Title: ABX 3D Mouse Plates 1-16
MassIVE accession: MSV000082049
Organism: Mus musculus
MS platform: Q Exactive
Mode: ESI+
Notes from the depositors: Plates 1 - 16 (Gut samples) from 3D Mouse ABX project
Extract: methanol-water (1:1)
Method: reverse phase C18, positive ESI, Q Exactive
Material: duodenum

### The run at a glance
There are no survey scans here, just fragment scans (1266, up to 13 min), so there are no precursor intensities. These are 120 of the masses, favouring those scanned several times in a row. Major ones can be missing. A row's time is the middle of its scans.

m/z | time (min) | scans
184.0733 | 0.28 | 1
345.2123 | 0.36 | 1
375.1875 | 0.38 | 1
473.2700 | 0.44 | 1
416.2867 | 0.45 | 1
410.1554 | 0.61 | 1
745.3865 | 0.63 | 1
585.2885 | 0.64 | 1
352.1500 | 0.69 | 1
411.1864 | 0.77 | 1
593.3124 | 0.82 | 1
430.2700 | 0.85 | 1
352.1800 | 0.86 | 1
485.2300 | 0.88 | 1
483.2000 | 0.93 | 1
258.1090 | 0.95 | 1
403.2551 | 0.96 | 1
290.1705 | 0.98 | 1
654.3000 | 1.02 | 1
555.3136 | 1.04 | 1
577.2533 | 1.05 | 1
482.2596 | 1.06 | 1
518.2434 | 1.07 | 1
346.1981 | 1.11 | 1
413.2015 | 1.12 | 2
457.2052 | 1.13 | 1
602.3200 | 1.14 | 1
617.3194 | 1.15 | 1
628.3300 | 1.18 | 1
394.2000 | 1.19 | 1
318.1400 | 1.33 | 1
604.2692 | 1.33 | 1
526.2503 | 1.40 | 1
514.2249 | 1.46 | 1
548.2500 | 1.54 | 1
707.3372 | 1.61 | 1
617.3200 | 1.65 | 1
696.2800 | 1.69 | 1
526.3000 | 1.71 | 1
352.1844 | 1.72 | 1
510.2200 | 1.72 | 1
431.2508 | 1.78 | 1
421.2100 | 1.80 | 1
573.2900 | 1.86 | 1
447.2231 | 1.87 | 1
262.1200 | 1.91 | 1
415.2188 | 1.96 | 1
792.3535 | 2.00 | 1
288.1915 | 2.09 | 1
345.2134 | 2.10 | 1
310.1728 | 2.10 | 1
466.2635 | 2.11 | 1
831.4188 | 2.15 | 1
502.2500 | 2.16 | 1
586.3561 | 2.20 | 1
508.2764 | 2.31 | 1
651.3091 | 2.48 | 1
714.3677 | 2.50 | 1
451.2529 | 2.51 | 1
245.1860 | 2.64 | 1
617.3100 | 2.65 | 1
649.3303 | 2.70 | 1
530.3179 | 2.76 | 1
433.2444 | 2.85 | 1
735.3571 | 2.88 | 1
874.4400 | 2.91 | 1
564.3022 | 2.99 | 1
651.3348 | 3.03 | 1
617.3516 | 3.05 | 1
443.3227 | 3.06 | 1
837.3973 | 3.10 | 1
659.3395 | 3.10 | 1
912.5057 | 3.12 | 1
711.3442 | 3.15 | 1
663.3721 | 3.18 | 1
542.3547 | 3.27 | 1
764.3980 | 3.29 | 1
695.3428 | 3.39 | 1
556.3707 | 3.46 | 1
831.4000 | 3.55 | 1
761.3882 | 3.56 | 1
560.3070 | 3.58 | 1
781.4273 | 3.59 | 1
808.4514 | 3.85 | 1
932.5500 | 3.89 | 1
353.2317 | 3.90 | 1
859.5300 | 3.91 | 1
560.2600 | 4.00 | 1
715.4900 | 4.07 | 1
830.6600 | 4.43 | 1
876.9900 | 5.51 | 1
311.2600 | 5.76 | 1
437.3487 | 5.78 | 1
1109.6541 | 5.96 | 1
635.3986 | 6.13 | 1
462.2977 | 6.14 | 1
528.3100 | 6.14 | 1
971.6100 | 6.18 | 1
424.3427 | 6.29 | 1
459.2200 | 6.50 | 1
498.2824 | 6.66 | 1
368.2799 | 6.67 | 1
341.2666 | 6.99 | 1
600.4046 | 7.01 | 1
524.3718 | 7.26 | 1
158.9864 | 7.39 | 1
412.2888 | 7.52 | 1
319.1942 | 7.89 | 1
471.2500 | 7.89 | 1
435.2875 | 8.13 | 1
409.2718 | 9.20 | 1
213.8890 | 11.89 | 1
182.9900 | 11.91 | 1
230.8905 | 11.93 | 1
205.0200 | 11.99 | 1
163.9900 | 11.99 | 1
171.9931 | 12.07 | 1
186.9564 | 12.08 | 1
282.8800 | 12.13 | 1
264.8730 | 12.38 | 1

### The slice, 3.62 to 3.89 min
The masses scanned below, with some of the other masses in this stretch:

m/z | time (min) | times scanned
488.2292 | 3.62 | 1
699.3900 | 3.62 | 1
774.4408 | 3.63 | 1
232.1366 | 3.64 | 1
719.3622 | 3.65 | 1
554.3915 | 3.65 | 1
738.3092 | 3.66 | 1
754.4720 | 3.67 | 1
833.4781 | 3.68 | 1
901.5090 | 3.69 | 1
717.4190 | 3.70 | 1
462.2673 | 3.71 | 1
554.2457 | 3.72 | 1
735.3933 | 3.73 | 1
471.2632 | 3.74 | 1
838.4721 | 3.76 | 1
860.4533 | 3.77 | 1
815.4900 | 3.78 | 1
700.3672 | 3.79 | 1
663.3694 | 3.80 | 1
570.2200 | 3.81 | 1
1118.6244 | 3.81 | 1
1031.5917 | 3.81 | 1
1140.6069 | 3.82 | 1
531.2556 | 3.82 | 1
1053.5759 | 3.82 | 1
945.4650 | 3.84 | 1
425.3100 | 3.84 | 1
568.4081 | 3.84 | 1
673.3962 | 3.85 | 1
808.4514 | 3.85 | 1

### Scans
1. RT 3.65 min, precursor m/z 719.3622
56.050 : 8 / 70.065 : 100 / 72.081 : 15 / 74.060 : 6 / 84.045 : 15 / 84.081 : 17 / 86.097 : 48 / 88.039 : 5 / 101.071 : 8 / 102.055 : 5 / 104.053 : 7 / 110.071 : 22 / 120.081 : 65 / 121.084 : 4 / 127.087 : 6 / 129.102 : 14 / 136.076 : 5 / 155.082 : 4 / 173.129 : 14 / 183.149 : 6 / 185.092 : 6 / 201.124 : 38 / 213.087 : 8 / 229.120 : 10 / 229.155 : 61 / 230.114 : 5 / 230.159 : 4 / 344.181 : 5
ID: Tentative composition C34H51N6O11+. (p = 0.76).
Annotated peaks:
  m/z 344.181 C15H26N3O6+
  m/z 230.114 C9H16N3O4+
  m/z 229.155 C11H21N2O3+
  m/z 229.120 C11H13N6+
  m/z 213.087 C9H13N2O4+
  m/z 201.124 C9H17N2O3+
  m/z 185.092 C8H13N2O3+
  m/z 183.149 C10H19N2O+
  m/z 173.129 C8H17N2O2+
  m/z 136.076 C8H10NO+
  m/z 127.087 C6H11N2O+
  m/z 120.081 C8H10N+
  m/z 110.071 C5H8N3+
  m/z 102.055 C4H8NO2+
  m/z 101.071 C4H9N2O+
  m/z 88.039 C3H6NO2+
  m/z 86.097 C5H12N+
  m/z 84.081 C5H10N+
  m/z 84.045 C4H6NO+
  m/z 74.060 C3H8NO+
  m/z 72.081 C4H10N+
  m/z 70.065 C4H8N+
  m/z 56.050 C3H6N+

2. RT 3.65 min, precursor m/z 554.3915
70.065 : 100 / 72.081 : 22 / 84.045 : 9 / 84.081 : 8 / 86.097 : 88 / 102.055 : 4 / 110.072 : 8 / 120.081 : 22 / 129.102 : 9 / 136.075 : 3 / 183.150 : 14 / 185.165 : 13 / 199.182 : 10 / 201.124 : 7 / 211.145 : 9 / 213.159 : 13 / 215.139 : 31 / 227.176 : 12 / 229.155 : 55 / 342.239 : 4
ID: Likely formula C28H51N5O6 ([M+H]+, ion C28H52N5O6+). (p = 0.96).
Annotated peaks:
  m/z 229.155 C11H21N2O3+
  m/z 227.176 C12H23N2O2+
  m/z 215.139 C10H19N2O3+
  m/z 213.159 C11H21N2O2+
  m/z 211.145 C11H19N2O2+
  m/z 201.124 C9H17N2O3+
  m/z 199.182 C11H23N2O+
  m/z 185.165 C10H21N2O+
  m/z 183.150 C10H19N2O+
  m/z 120.081 C8H10N+
  m/z 110.072 C5H8N3+
  m/z 86.097 C5H12N+
  m/z 84.081 C5H10N+
  m/z 84.045 C4H6NO+
  m/z 72.081 C4H10N+
  m/z 70.065 C4H8N+

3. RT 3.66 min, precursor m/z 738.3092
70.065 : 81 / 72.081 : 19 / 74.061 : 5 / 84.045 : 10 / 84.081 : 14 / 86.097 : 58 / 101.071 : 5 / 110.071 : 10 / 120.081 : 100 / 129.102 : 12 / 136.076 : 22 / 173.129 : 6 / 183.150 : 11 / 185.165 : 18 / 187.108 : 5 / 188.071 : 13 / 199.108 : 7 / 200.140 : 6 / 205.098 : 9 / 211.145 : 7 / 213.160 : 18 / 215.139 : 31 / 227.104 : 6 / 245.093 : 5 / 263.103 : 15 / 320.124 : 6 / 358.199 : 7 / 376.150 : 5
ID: Tentative composition C35H44N7O11+. This scan alone may not settle the call. (p = 0.90).
Annotated peaks:
  m/z 263.103 C13H15N2O4+
  m/z 245.093 C13H13N2O3+
  m/z 215.139 C10H19N2O3+
  m/z 213.160 C11H21N2O2+
  m/z 211.145 C11H19N2O2+
  m/z 205.098 C11H13N2O2+
  m/z 200.140 C9H18N3O2+
  m/z 199.108 C9H15N2O3+
  m/z 188.071 C11H10NO2+
  m/z 187.108 C8H15N2O3+
  m/z 185.165 C10H21N2O+
  m/z 183.150 C10H19N2O+
  m/z 173.129 C8H17N2O2+
  m/z 136.076 C8H10NO+
  m/z 120.081 C8H10N+
  m/z 110.071 C5H8N3+
  m/z 101.071 C4H9N2O+
  m/z 86.097 C5H12N+
  m/z 84.081 C5H10N+
  m/z 84.045 C4H6NO+
  m/z 74.061 C3H8NO+
  m/z 72.081 C4H10N+
  m/z 70.065 C4H8N+

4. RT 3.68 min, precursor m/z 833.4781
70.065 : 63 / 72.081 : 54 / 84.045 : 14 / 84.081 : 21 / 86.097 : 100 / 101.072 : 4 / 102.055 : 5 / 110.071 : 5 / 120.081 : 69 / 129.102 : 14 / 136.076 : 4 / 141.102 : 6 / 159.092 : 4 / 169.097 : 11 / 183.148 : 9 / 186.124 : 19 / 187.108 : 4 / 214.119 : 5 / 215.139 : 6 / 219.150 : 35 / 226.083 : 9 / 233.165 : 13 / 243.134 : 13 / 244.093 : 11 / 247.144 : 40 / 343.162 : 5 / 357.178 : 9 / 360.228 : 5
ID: Tentative composition C40H65N8O11+. This scan alone may not settle the call. (p = 0.86).
Annotated peaks:
  m/z 360.228 C20H30N3O3+
  m/z 247.144 C14H19N2O2+
  m/z 244.093 C9H14N3O5+
  m/z 233.165 C14H21N2O+
  m/z 226.083 C9H12N3O4+
  m/z 219.150 C13H19N2O+
  m/z 215.139 C10H19N2O3+
  m/z 214.119 C9H16N3O3+
  m/z 186.124 C8H16N3O2+
  m/z 169.097 C8H13N2O2+
  m/z 141.102 C7H13N2O+
  m/z 120.081 C8H10N+
  m/z 110.071 C5H8N3+
  m/z 102.055 C4H8NO2+
  m/z 101.072 C4H9N2O+
  m/z 86.097 C5H12N+
  m/z 84.081 C5H10N+
  m/z 84.045 C4H6NO+
  m/z 72.081 C4H10N+
  m/z 70.065 C4H8N+

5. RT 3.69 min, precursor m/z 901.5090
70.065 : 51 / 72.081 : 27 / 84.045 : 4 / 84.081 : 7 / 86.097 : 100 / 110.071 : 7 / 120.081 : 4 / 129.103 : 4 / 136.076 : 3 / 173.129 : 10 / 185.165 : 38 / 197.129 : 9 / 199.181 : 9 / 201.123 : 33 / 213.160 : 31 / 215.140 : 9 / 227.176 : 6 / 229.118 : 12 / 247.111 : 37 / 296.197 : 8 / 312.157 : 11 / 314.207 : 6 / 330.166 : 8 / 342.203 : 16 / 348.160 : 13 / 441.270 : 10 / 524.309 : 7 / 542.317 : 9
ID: By mass alone: 110.071 C5H8N3+, 86.097 C5H12N+, 84.081 C5H10N+, 72.081 C4H10N+, 70.065 C4H8N+. Possible markers: 86.097 (leucine or isoleucine immonium), 70.065 (proline immonium).

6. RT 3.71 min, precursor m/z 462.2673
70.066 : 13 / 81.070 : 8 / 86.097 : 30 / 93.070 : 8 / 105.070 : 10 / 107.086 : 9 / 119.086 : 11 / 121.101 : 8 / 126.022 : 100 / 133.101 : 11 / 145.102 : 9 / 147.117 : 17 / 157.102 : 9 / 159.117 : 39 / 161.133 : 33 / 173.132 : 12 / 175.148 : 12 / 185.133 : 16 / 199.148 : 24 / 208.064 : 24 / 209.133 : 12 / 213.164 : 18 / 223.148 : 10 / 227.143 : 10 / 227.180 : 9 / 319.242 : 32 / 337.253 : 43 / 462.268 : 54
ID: Tentative composition C26H40NO4S+. (p = 0.64).
Annotated peaks:
  m/z 462.268 C26H40NO4S+ precursor
  m/z 337.253 C24H33O+ (loss of C2H7NO3S)
  m/z 319.242 C24H31+
  m/z 227.180 C17H23+
  m/z 227.143 C16H19O+
  m/z 223.148 C17H19+
  m/z 213.164 C16H21+
  m/z 209.133 C16H17+
  m/z 208.064 C7H14NO4S+
  m/z 199.148 C15H19+
  m/z 185.133 C14H17+
  m/z 175.148 C13H19+
  m/z 173.132 C13H17+
  m/z 161.133 C12H17+
  m/z 159.117 C12H15+
  m/z 157.102 C12H13+
  m/z 147.117 C11H15+
  m/z 145.102 C11H13+
  m/z 133.101 C10H13+
  m/z 126.022 C2H8NO3S+
  m/z 121.101 C9H13+
  m/z 119.086 C9H11+
  m/z 107.086 C8H11+
  m/z 105.070 C8H9+
  m/z 93.070 C7H9+
  m/z 86.097 C5H12N+
  m/z 81.070 C6H9+
  m/z 70.066 C4H8N+

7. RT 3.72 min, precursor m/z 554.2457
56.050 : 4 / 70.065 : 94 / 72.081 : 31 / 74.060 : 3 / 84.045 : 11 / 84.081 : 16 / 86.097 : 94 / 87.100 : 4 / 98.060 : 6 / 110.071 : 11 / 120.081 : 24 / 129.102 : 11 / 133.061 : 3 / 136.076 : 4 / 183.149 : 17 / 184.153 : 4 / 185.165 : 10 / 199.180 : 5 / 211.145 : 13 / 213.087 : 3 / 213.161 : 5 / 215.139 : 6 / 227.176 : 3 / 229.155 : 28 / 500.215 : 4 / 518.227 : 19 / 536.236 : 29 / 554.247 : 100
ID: Losses from the precursor: H2O to 536.236, 2 H2O to 518.227. By mass alone: 120.081 C8H10N+, 110.071 C5H8N3+, 98.060 C5H8NO+, 86.097 C5H12N+, 84.081 C5H10N+, 84.045 C4H6NO+, 72.081 C4H10N+, 70.065 C4H8N+. Possible markers: 120.081 (phenylalanine immonium), 86.097 (leucine or isoleucine immonium), 84.081 (lysine or pipecolate immonium). Tentative formulas, best first: C24H36N5O10+ 0.13.

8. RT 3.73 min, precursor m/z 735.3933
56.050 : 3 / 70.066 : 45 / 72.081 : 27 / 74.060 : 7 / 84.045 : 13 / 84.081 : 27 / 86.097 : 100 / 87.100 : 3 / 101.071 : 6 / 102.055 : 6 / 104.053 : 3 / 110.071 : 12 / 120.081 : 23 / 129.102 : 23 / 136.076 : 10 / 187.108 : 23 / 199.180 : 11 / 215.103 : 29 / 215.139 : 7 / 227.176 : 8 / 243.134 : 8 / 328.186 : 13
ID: By mass alone: 136.076 C8H10NO+, 120.081 C8H10N+, 110.071 C5H8N3+, 102.055 C4H8NO2+, 101.071 C4H9N2O+, 86.097 C5H12N+, 84.081 C5H10N+, 84.045 C4H6NO+, 74.060 C3H8NO+, 72.081 C4H10N+, 70.066 C4H8N+. Possible markers: 120.081 (phenylalanine immonium), 86.097 (leucine or isoleucine immonium), 84.081 (lysine or pipecolate immonium).

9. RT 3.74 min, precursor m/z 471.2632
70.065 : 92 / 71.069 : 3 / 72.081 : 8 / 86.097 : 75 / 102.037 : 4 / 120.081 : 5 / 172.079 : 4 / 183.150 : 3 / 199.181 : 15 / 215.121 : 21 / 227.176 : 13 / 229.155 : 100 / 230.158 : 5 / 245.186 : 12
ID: By mass alone: 86.097 C5H12N+, 72.081 C4H10N+, 70.065 C4H8N+. Possible markers: 86.097 (leucine or isoleucine immonium), 70.065 (proline immonium). Tentative formulas, best first: C22H39N4O5S+ 0.17.

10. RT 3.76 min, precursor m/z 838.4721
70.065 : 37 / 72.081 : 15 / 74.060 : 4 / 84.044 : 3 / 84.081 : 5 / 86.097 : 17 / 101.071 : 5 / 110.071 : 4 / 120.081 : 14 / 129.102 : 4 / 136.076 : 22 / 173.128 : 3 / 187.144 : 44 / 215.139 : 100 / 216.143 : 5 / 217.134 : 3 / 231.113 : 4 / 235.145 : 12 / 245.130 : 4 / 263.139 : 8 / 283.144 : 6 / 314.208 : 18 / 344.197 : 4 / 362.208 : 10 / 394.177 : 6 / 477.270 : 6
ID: Likely formula C43H63N7O10 ([M+H]+, ion C43H64N7O10+). (p = 0.73). Class: Carboxylic acids and derivatives.
Annotated peaks:
  m/z 283.144 C17H19N2O2+
  m/z 263.139 C14H19N2O3+
  m/z 235.145 C13H19N2O2+
  m/z 215.139 C10H19N2O3+
  m/z 187.144 C9H19N2O2+
  m/z 136.076 C8H10NO+
  m/z 120.081 C8H10N+
  m/z 101.071 C4H9N2O+
  m/z 86.097 C5H12N+
  m/z 84.081 C5H10N+
  m/z 74.060 C3H8NO+
  m/z 72.081 C4H10N+
  m/z 70.065 C4H8N+

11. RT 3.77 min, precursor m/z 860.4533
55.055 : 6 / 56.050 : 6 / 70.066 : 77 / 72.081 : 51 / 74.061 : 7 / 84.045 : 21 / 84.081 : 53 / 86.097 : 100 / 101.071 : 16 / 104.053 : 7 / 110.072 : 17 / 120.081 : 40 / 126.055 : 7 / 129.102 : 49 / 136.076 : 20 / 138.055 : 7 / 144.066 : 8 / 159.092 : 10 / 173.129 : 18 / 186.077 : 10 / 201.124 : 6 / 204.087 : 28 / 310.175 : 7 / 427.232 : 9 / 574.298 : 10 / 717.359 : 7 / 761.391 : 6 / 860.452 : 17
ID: Elutes with scan 10, and the two masses fit one molecule, C43H63N7O10, as [M+H]+ there and [M+Na]+ here. Going by this scan only: Tentative composition C45H62N7O10+. Another ion of the same compound would help confirm this. (p = 0.68).
Annotated peaks:
  m/z 860.452 C45H62N7O10+ precursor
  m/z 717.359 C38H49N6O8+ (loss of C7H13NO2)
  m/z 204.087 C8H14NO5+
  m/z 201.124 C9H17N2O3+
  m/z 186.077 C8H12NO4+
  m/z 173.129 C8H17N2O2+
  m/z 159.092 C10H11N2+
  m/z 144.066 C6H10NO3+
  m/z 138.055 C7H8NO2+
  m/z 136.076 C8H10NO+
  m/z 126.055 C6H8NO2+
  m/z 120.081 C8H10N+
  m/z 110.072 C5H8N3+
  m/z 101.071 C4H9N2O+
  m/z 86.097 C5H12N+
  m/z 84.081 C5H10N+
  m/z 84.045 C4H6NO+
  m/z 74.061 C3H8NO+
  m/z 72.081 C4H10N+
  m/z 70.066 C4H8N+
  m/z 56.050 C3H6N+
  m/z 55.055 C4H7+

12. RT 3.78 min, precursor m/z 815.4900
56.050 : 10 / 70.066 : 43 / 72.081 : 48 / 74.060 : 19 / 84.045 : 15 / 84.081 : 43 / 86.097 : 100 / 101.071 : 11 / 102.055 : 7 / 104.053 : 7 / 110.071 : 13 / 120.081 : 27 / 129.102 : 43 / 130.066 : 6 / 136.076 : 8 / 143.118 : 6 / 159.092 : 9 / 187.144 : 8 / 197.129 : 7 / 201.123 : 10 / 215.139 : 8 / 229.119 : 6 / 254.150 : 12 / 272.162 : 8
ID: By mass alone: 159.092 C10H11N2+, 136.076 C8H10NO+, 130.066 C9H8N+, 120.081 C8H10N+, 110.071 C5H8N3+, 102.055 C4H8NO2+, 101.071 C4H9N2O+, 86.097 C5H12N+, 84.081 C5H10N+, 84.045 C4H6NO+, 74.060 C3H8NO+, 72.081 C4H10N+, 70.066 C4H8N+, 56.050 C3H6N+. Possible markers: 120.081 (phenylalanine immonium), 86.097 (leucine or isoleucine immonium), 84.081 (lysine or pipecolate immonium).

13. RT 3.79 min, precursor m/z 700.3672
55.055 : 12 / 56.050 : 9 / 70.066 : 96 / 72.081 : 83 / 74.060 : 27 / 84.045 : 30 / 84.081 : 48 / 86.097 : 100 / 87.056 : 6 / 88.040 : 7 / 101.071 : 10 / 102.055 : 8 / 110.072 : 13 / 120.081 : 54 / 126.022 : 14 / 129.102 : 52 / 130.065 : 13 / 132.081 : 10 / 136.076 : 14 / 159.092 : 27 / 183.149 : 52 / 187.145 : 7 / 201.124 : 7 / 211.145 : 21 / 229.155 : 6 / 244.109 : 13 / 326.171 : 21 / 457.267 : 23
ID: By mass alone: 159.092 C10H11N2+, 136.076 C8H10NO+, 132.081 C9H10N+, 130.065 C9H8N+, 120.081 C8H10N+, 102.055 C4H8NO2+, 101.071 C4H9N2O+, 88.040 C3H6NO2+, 87.056 C3H7N2O+, 86.097 C5H12N+, 84.081 C5H10N+, 84.045 C4H6NO+, 74.060 C3H8NO+, 72.081 C4H10N+, 70.066 C4H8N+, 56.050 C3H6N+, 55.055 C4H7+. Possible markers: 159.092 (tryptophan immonium), 120.081 (phenylalanine immonium), 86.097 (leucine or isoleucine immonium). Tentative formulas, best first: C40H48F2N5O4+ 0.39.

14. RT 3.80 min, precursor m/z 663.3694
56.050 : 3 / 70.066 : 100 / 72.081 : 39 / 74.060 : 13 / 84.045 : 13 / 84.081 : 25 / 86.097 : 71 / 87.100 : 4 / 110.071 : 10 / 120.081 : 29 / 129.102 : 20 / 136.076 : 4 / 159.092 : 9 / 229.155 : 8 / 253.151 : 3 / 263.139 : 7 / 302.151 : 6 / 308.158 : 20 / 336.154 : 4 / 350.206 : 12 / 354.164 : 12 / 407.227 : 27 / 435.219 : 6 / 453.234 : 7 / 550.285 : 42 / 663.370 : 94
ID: Tentative composition C30H52N6NaO9+. Another ion of the same compound would help confirm this. (p = 0.73).
Annotated peaks:
  m/z 663.370 C30H52N6NaO9+ precursor
  m/z 354.164 C14H25N3NaO6+
  m/z 263.139 C14H19N2O3+
  m/z 229.155 C11H21N2O3+
  m/z 159.092 C10H11N2+
  m/z 120.081 C8H10N+
  m/z 110.071 C5H8N3+
  m/z 86.097 C5H12N+
  m/z 84.081 C5H10N+
  m/z 84.045 C4H6NO+
  m/z 74.060 C3H8NO+
  m/z 72.081 C4H10N+
  m/z 70.066 C4H8N+

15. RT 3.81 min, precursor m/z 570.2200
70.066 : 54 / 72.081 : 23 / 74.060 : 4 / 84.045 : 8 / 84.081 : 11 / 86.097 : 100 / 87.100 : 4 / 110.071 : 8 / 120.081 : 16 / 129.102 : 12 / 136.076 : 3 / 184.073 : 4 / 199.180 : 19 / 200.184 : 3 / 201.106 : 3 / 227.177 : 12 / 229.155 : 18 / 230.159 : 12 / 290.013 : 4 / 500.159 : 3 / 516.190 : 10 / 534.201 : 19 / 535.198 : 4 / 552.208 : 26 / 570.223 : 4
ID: Losses from the precursor: 2 H2O to 534.201. By mass alone: 120.081 C8H10N+, 110.071 C5H8N3+, 86.097 C5H12N+, 84.081 C5H10N+, 84.045 C4H6NO+, 72.081 C4H10N+, 70.066 C4H8N+. Possible markers: 120.081 (phenylalanine immonium), 70.066 (proline immonium). Tentative formulas, best first: C27H32N5O9+ 0.18.

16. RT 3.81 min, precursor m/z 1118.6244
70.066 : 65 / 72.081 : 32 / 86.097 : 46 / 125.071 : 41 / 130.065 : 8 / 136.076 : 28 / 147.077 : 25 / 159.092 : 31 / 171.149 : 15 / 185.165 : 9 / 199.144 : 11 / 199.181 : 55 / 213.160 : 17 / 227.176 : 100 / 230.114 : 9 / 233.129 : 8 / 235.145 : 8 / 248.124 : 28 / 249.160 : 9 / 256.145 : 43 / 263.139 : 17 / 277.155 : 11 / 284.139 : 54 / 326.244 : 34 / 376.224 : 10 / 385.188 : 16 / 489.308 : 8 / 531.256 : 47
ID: Tentative composition C56H84N11O13+. (p = 0.77).
Annotated peaks:
  m/z 326.244 C17H32N3O3+
  m/z 284.139 C16H18N3O2+
  m/z 277.155 C15H21N2O3+
  m/z 263.139 C14H19N2O3+
  m/z 256.145 C15H18N3O+
  m/z 249.160 C14H21N2O2+
  m/z 248.124 C9H18N3O5+
  m/z 235.145 C13H19N2O2+
  m/z 233.129 C13H17N2O2+
  m/z 230.114 C9H16N3O4+
  m/z 227.176 C12H23N2O2+
  m/z 213.160 C11H21N2O2+
  m/z 199.181 C11H23N2O+
  m/z 199.144 C10H19N2O2+
  m/z 185.165 C10H21N2O+
  m/z 171.149 C9H19N2O+
  m/z 159.092 C10H11N2+
  m/z 147.077 C5H11N2O3+
  m/z 136.076 C8H10NO+
  m/z 130.065 C9H8N+
  m/z 125.071 C6H9N2O+
  m/z 86.097 C5H12N+
  m/z 72.081 C4H10N+
  m/z 70.066 C4H8N+

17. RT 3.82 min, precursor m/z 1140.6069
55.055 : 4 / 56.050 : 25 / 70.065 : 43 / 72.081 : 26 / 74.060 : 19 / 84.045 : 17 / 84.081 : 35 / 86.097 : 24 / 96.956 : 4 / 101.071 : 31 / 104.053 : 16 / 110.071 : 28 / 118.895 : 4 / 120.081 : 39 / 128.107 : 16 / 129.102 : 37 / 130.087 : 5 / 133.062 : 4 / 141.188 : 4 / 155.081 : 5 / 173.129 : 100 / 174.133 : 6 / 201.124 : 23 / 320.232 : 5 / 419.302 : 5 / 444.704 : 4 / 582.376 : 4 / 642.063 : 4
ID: Tentative composition C56H83N11NaO13+. Another ion of the same compound would help confirm this. (p = 0.76).
Annotated peaks:
  m/z 201.124 C9H17N2O3+
  m/z 173.129 C8H17N2O2+
  m/z 155.081 C7H11N2O2+
  m/z 130.087 C6H12NO2+
  m/z 128.107 C7H14NO+
  m/z 120.081 C8H10N+
  m/z 110.071 C5H8N3+
  m/z 101.071 C4H9N2O+
  m/z 86.097 C5H12N+
  m/z 84.081 C5H10N+
  m/z 84.045 C4H6NO+
  m/z 74.060 C3H8NO+
  m/z 72.081 C4H10N+
  m/z 70.065 C4H8N+
  m/z 56.050 C3H6N+
  m/z 55.055 C4H7+

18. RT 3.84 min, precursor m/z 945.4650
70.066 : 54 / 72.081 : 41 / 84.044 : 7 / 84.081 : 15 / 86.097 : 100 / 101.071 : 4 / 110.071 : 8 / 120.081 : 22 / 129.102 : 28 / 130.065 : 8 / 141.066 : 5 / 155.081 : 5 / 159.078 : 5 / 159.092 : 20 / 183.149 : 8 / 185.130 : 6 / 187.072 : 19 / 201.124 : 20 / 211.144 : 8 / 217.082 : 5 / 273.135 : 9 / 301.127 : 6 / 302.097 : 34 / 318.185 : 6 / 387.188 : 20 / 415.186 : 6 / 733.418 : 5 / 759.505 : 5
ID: Tentative composition C46H66N8NaO12+. Another ion of the same compound would help confirm this. (p = 0.58).
Annotated peaks:
  m/z 217.082 C8H13N2O5+
  m/z 211.144 C11H19N2O2+
  m/z 201.124 C9H17N2O3+
  m/z 187.072 C7H11N2O4+
  m/z 183.149 C10H19N2O+
  m/z 159.092 C10H11N2+
  m/z 159.078 C9H12NaO+
  m/z 155.081 C7H11N2O2+
  m/z 141.066 C6H9N2O2+
  m/z 130.065 C9H8N+
  m/z 120.081 C8H10N+
  m/z 110.071 C5H8N3+
  m/z 101.071 C4H9N2O+
  m/z 86.097 C5H12N+
  m/z 84.081 C5H10N+
  m/z 84.044 C4H6NO+
  m/z 72.081 C4H10N+
  m/z 70.066 C4H8N+

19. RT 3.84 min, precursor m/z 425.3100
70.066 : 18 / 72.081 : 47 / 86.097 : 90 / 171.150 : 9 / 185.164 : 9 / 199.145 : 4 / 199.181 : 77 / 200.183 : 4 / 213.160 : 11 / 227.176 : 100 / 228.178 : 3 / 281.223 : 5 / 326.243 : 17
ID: Tentative composition C22H41N4O4+. (p = 0.59).
Annotated peaks:
  m/z 326.243 C17H32N3O3+ (loss of C5H9NO)
  m/z 281.223 C16H29N2O2+ (loss of C6H12N2O2)
  m/z 227.176 C12H23N2O2+ (loss of C10H18N2O2)
  m/z 213.160 C11H21N2O2+
  m/z 199.181 C11H23N2O+
  m/z 185.164 C10H21N2O+
  m/z 171.150 C9H19N2O+
  m/z 86.097 C5H12N+
  m/z 72.081 C4H10N+
  m/z 70.066 C4H8N+

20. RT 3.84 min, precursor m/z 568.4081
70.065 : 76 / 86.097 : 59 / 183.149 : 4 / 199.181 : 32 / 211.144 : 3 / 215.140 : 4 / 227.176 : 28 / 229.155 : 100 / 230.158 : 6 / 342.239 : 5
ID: Likely formula C29H53N5O6 ([M+H]+, ion C29H54N5O6+). (p = 0.97).
Annotated peaks:
  m/z 342.239 C17H32N3O4+
  m/z 229.155 C11H21N2O3+
  m/z 227.176 C12H23N2O2+
  m/z 199.181 C11H23N2O+
  m/z 86.097 C5H12N+
  m/z 70.065 C4H8N+

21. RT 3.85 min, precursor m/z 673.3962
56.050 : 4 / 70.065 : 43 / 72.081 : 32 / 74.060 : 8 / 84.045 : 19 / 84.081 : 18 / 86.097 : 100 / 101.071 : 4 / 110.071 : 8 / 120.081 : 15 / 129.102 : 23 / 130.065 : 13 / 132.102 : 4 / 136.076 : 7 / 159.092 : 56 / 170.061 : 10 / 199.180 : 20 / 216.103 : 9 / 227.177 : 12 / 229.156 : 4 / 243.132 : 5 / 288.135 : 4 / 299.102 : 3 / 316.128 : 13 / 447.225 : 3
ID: By mass alone: 159.092 C10H11N2+, 136.076 C8H10NO+, 130.065 C9H8N+, 120.081 C8H10N+, 110.071 C5H8N3+, 86.097 C5H12N+, 84.081 C5H10N+, 84.045 C4H6NO+, 74.060 C3H8NO+, 72.081 C4H10N+, 70.065 C4H8N+. Possible markers: 159.092 (tryptophan immonium), 120.081 (phenylalanine immonium), 86.097 (leucine or isoleucine immonium).

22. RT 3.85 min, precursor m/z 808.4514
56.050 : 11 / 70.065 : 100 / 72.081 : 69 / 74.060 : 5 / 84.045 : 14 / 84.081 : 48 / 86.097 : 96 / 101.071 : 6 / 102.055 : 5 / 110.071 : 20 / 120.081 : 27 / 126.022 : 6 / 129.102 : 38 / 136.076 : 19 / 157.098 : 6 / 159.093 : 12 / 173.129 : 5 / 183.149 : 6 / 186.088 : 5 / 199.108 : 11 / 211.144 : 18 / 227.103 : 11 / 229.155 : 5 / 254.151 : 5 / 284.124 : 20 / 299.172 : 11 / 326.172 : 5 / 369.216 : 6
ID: By mass alone: 173.129 C8H17N2O2+, 136.076 C8H10NO+, 120.081 C8H10N+, 110.071 C5H8N3+, 101.071 C4H9N2O+, 86.097 C5H12N+, 84.081 C5H10N+, 84.045 C4H6NO+, 72.081 C4H10N+, 70.065 C4H8N+, 56.050 C3H6N+. Possible markers: 136.076 (tyrosine immonium), 120.081 (phenylalanine immonium), 110.071 (histidine immonium).

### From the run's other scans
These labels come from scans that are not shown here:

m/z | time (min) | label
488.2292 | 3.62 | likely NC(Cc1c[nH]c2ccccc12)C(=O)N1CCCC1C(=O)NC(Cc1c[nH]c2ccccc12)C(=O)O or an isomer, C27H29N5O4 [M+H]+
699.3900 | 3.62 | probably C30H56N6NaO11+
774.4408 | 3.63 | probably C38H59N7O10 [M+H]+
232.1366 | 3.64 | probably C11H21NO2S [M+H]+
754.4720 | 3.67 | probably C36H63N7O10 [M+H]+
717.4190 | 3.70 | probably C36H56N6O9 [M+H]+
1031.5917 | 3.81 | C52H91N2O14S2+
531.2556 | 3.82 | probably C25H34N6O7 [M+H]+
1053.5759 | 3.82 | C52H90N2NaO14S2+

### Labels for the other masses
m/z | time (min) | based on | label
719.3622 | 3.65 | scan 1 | tentatively C34H51N6O11+
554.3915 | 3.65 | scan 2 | probably C28H51N5O6 [M+H]+
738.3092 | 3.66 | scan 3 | tentatively C35H44N7O11+
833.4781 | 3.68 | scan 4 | tentatively C40H65N8O11+
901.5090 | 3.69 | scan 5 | unknown
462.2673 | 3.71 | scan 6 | tentatively C26H40NO4S+
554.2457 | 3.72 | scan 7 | unknown
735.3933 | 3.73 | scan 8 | unknown
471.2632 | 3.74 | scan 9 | unknown
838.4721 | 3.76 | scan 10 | probably C43H63N7O10 [M+H]+
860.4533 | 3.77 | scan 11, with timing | tentatively C45H62N7O10+, though it may just be [M+Na]+ of the molecule that gives 838.4721 (C43H63N7O10)
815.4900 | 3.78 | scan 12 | unknown
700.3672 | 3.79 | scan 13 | unknown
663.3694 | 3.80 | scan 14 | tentatively C30H52N6NaO9+
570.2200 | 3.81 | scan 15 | unknown
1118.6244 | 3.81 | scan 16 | tentatively C56H84N11O13+
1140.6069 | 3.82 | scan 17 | tentatively C56H83N11NaO13+
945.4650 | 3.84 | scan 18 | tentatively C46H66N8NaO12+
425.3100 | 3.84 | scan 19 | tentatively C22H41N4O4+
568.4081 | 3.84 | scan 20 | probably C29H53N5O6 [M+H]+
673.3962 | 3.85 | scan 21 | unknown
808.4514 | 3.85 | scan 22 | unknown